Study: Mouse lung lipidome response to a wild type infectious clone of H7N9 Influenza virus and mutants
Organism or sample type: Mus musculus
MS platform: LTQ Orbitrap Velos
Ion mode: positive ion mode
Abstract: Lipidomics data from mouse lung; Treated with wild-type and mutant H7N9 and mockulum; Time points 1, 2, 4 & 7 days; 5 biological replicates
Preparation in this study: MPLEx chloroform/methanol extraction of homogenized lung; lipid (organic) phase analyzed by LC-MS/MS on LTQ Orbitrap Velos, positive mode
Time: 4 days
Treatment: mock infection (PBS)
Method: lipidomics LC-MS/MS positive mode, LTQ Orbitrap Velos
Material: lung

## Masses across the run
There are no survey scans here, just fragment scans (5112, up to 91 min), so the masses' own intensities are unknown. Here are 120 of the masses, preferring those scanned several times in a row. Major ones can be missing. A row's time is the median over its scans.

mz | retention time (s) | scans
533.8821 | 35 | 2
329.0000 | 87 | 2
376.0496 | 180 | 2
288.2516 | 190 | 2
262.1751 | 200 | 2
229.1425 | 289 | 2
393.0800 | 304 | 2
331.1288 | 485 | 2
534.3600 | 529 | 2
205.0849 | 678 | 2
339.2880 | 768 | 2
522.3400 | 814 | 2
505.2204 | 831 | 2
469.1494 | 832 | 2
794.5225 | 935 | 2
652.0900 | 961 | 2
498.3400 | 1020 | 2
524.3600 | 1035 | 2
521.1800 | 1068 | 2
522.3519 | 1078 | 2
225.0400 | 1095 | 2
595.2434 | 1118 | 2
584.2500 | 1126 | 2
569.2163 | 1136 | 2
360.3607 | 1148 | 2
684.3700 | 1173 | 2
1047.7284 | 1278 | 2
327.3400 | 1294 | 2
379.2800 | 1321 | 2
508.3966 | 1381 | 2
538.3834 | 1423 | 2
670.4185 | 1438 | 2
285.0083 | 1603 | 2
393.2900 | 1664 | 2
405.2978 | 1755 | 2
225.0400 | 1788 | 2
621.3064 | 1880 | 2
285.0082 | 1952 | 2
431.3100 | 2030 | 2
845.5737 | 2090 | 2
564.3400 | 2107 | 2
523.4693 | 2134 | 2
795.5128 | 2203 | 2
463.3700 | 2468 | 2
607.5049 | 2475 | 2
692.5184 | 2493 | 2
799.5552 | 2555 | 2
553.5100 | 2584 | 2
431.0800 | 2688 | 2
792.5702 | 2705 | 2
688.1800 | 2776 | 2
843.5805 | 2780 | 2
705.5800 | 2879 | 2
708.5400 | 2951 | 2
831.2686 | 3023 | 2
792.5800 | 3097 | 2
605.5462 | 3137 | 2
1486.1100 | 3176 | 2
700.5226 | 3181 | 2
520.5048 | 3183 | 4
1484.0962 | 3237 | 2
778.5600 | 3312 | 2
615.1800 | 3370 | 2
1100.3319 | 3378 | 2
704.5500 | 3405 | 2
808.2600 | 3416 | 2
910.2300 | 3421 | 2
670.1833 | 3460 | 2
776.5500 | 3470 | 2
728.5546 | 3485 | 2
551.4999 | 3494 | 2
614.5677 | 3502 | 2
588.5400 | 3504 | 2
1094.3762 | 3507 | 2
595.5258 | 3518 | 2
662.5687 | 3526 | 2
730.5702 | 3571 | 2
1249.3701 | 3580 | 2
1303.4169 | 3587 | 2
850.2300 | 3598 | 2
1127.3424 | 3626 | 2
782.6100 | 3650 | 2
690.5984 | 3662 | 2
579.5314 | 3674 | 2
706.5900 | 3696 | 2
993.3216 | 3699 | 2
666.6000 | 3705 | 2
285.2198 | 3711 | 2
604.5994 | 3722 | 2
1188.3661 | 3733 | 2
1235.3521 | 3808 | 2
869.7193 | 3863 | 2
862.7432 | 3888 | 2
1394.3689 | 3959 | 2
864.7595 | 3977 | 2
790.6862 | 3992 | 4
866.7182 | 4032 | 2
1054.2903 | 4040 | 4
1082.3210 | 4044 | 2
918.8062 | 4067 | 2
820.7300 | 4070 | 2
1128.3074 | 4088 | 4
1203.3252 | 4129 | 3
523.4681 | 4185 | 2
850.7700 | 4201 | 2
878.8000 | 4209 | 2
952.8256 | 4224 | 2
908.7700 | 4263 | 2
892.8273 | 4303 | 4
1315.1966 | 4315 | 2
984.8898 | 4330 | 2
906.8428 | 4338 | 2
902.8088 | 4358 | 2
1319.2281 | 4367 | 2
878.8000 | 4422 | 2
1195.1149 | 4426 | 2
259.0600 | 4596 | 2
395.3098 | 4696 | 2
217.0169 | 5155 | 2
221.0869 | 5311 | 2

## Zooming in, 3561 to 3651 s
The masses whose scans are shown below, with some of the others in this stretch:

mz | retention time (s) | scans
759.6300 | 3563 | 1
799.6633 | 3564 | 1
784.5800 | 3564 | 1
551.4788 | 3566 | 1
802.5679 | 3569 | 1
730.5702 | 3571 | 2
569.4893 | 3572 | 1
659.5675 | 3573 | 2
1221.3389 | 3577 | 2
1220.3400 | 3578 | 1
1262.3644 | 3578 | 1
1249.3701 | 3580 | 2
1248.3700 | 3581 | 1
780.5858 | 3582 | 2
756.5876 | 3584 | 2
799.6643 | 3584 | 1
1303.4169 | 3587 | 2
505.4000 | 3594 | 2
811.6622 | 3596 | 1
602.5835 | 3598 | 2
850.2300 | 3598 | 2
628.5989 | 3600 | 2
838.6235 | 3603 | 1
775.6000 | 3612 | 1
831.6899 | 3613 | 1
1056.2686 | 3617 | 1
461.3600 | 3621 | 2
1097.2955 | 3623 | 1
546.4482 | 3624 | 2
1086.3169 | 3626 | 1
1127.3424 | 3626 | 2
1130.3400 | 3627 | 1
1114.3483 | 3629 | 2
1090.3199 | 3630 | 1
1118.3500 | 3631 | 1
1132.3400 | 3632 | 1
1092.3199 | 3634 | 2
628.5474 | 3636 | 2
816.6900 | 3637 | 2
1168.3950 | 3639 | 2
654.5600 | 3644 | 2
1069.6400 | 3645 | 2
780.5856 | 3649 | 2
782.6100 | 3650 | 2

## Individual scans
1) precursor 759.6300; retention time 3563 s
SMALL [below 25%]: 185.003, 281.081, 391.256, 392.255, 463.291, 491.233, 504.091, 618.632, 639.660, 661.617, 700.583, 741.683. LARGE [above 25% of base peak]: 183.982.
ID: Best ion formula, uncertain: C43H88N2O6P+. This scan alone may not settle the call. Much of the strong signal is not assigned to this ion.

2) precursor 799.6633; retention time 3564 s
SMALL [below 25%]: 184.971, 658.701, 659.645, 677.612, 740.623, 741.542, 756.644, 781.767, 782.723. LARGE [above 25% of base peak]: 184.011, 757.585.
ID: Best ion formula, uncertain: C46H92N2O6P+. This scan alone may not settle the call.

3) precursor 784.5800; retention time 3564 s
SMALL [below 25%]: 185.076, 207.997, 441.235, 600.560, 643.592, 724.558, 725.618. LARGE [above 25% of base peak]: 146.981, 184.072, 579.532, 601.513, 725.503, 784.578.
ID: Best ion formula, uncertain: C42H84NNaO8P+.
Assigned peaks:
146.981 C2H5NaO4P+
207.997 C3H8NNaO6P+
601.513 C37H70NaO4+ (C5H14NO4P lost)
725.503 C39H75NaO8P+ (C3H9N lost)
784.578 C42H84NNaO8P+ (precursor)

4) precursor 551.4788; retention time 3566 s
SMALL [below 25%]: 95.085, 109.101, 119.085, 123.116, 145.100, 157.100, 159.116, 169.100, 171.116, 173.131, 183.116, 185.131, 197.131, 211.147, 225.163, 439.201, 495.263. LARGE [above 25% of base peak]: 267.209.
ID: Best ion formula, uncertain: C38H63O2+.
Possible structures for C38H62O2 [M+H]+ (probability):
CCCCCCCCCCCCCCCCCC(=O)OCC=C(C)C=CC=C(C)C=CC1=C(C)C=CCC1(C)C (in silico): 0.18
not listed: 0.82
Assigned peaks:
109.101 C8H13+
123.116 C9H15+
171.116 C13H15+
183.116 C14H15+
185.131 C14H17+
197.131 C15H17+
211.147 C16H19+
267.209 C20H27+

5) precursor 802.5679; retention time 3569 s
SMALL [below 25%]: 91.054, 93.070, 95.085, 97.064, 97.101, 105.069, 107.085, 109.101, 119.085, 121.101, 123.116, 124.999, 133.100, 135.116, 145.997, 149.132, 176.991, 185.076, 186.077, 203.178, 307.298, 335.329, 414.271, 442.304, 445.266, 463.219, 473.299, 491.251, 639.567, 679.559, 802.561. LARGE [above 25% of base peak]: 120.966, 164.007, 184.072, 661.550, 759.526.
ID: Best ion formula, uncertain: C45H82NNaO7P+.
Assigned peaks:
93.070 C7H9+
95.085 C7H11+
97.064 C6H9O+
107.085 C8H11+
109.101 C8H13+
119.085 C9H11+
121.101 C9H13+
135.116 C10H15+
145.997 C2H6NNaO3P+
164.007 C2H8NNaO4P+
176.991 C3H7NaO5P+
203.178 C15H23+
307.298 C21H39O+
335.329 C23H43O+
445.266 C21H43NaO6P+
463.219 C23H37NaO6P+
491.251 C25H41NaO6P+
661.550 C43H74NaO3+ (C2H8NO4P lost)
759.526 C43H77NaO7P+ (C2H5N lost)
802.561 C45H82NNaO7P+ (precursor)

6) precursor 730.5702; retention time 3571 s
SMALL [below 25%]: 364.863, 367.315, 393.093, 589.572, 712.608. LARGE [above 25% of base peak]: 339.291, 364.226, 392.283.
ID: Ion formula C41H81NO7P+; adduct and structure open.
Assigned peaks:
339.291 C24H37N+•

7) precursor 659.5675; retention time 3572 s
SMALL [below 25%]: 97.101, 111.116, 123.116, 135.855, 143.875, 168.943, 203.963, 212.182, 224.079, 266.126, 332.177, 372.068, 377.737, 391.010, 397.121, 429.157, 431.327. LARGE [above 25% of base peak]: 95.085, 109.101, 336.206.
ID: Low-mass fragments fit 123.116 C9H15+, 111.116 C8H15+, 109.101 C8H13+, 97.101 C7H13+, 95.085 C7H11+. Formula candidates: C41H75N2O4+, score 0.25. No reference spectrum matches.

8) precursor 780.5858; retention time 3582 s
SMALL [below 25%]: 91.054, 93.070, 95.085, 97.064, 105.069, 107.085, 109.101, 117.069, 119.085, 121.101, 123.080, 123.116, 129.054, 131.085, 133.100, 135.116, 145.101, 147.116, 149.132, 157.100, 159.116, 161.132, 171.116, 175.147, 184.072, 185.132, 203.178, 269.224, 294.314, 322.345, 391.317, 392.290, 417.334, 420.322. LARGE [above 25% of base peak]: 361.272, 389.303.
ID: Ion formula C45H83NO7P+; adduct and structure open.
Assigned peaks:
91.054 C7H7+
93.070 C7H9+
95.085 C7H11+
105.069 C8H9+
107.085 C8H11+
109.101 C8H13+
119.085 C9H11+
121.101 C9H13+
129.054 C6H9O3+
131.085 C10H11+
133.100 C10H13+
135.116 C10H15+
145.101 C11H13+
147.116 C11H15+
203.178 C15H23+
269.224 C20H29+
294.314 C20H40N+
322.345 C22H44N+
361.272 C23H37O3+
389.303 C25H41O3+
392.290 C20H43NO4P+
417.334 C27H45O3+
420.322 C22H47NO4P+

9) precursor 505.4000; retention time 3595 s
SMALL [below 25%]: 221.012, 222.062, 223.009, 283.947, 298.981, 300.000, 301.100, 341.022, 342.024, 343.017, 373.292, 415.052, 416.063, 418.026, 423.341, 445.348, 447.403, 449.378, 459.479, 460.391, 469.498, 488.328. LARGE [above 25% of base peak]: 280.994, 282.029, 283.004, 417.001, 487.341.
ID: Likely siloxane background ion. This scan alone may not settle the call.

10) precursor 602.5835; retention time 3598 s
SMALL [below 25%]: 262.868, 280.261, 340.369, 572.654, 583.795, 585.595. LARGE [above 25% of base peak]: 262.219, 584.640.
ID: Best ion formula, uncertain: C40H76NO2+. Much of the strong signal is not assigned to this ion.

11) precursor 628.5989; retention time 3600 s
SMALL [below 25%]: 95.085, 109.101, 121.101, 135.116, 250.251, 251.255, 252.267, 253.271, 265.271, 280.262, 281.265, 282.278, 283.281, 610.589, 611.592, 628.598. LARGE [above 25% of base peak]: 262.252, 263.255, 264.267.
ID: Level 3: Cer 42:3;O2 | C42H79NO3 | [M+H-H2O]+. Sum composition; the individual chains are not resolved.
Assigned peaks:
95.085 C7H11+
250.251 C17H32N+
262.252 C18H32N+
264.267 C18H34N+
280.262 C18H34NO+
282.278 C18H36NO+
610.589 C42H76NO+ (H2O lost)
628.598 C42H78NO2+ (precursor)

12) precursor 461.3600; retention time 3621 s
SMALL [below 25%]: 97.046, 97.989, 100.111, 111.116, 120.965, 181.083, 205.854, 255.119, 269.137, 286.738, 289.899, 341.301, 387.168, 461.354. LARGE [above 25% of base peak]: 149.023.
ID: C29H49O4+; most likely C29H48O4 as [M+H]+. No structure assigned. Class: Benzene and substituted derivatives.
Possible structures for C29H48O4 [M+H]+ (probability):
1-O-decyl 2-O-undecyl benzene-1,2-dicarboxylate, CCCCCCCCCCCOC(=O)c1ccccc1C(=O)OCCCCCCCCCC: 0.16
2-henicosoxycarbonylbenzoic acid, CCCCCCCCCCCCCCCCCCCCCOC(=O)c1ccccc1C(=O)O: 0.10
2-O-heptan-2-yl 1-O-tetradecyl benzene-1,2-dicarboxylate, CCCCCCCCCCCCCCOC(=O)c1ccccc1C(=O)OC(C)CCCCC: 0.03
not listed: 0.71
Assigned peaks:
149.023 C8H5O3+

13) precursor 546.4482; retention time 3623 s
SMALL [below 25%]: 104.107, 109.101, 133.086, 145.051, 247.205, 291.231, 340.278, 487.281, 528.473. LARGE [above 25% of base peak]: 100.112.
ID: Best ion formula, uncertain: C34H60NO4+.
Assigned peaks:
100.112 C6H14N+

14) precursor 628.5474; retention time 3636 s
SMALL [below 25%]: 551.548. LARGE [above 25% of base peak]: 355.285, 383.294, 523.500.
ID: Ion formula C37H74NO6+; adduct and structure open. This scan alone may not settle the call.

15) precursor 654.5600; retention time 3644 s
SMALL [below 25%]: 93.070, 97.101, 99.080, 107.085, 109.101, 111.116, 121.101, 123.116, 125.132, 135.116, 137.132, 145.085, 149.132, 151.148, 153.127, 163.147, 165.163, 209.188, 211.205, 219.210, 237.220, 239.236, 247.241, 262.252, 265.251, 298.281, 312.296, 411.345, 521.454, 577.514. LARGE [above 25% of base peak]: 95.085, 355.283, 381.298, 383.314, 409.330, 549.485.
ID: triacylglycerol; TG 36:1; C39H72O6; [M+NH4]+.
Assigned peaks:
93.070 C7H9+
95.085 C7H11+
97.101 C7H13+
99.080 C6H11O+
109.101 C8H13+
111.116 C8H15+
121.101 C9H13+
123.116 C9H15+
135.116 C10H15+
137.132 C10H17+
149.132 C11H17+
211.205 C14H27O+
219.210 C16H27+
237.220 C16H29O+
239.236 C16H31O+
247.241 C18H31+
265.251 C18H33O+
355.283 C21H39O4+
381.298 C23H41O4+
383.314 C23H43O4+
409.330 C25H45O4+
411.345 C25H47O4+
521.454 C33H61O4+ (C6H15NO2 lost)
549.485 C35H65O4+ (C4H11NO2 lost)

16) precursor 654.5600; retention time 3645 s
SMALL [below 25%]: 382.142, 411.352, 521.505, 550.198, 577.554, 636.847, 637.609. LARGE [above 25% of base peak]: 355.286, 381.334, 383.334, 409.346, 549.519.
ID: Best ion formula, uncertain: C39H76NO6+. This scan alone may not settle the call.

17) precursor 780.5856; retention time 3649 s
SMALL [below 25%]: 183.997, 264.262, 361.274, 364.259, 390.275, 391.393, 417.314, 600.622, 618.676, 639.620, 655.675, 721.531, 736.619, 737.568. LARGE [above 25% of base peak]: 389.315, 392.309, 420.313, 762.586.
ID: Best ion formula, uncertain: C45H83NO7P+.

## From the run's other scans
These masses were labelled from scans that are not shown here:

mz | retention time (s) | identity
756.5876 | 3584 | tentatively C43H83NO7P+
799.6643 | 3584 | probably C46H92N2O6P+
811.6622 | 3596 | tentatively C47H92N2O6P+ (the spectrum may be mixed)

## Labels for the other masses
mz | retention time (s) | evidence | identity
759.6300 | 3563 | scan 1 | tentatively C43H88N2O6P+ (the spectrum may be mixed)
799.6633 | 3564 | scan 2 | tentatively C46H92N2O6P+
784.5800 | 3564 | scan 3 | tentatively C42H84NNaO8P+
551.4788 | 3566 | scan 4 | tentatively C38H63O2+
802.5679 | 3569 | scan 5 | tentatively C45H82NNaO7P+
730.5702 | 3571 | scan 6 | C41H81NO7P+
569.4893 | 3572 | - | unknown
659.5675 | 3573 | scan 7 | unknown
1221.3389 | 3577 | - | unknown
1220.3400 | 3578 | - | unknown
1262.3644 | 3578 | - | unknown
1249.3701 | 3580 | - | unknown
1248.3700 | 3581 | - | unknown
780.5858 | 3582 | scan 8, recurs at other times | C45H83NO7P+ (perhaps background, or a peak's tail)
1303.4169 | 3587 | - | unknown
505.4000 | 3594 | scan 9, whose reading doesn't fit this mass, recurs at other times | unknown (perhaps background, or a peak's tail)
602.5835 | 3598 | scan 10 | tentatively C40H76NO2+ (the spectrum may be mixed)
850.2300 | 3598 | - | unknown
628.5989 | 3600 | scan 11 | Cer 42:3;O2, C42H79NO3 [M+H-H2O]+
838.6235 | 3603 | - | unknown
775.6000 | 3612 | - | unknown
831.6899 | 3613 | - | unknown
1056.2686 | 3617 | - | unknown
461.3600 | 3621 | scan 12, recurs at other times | probably C29H48O4 [M+H]+ (perhaps background, or a peak's tail)
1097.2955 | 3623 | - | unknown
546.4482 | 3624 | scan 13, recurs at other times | tentatively C34H60NO4+ (perhaps background, or a peak's tail)
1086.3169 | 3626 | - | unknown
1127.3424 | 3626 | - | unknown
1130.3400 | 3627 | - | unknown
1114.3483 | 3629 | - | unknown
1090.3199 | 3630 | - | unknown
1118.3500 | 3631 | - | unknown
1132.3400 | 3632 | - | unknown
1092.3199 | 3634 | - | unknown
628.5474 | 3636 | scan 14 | probably C37H74NO6+
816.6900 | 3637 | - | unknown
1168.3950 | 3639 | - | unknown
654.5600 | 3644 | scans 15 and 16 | TG 36:1, C39H72O6 [M+NH4]+
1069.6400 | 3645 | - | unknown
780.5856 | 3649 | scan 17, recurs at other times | tentatively C45H83NO7P+ (perhaps background, or a peak's tail)
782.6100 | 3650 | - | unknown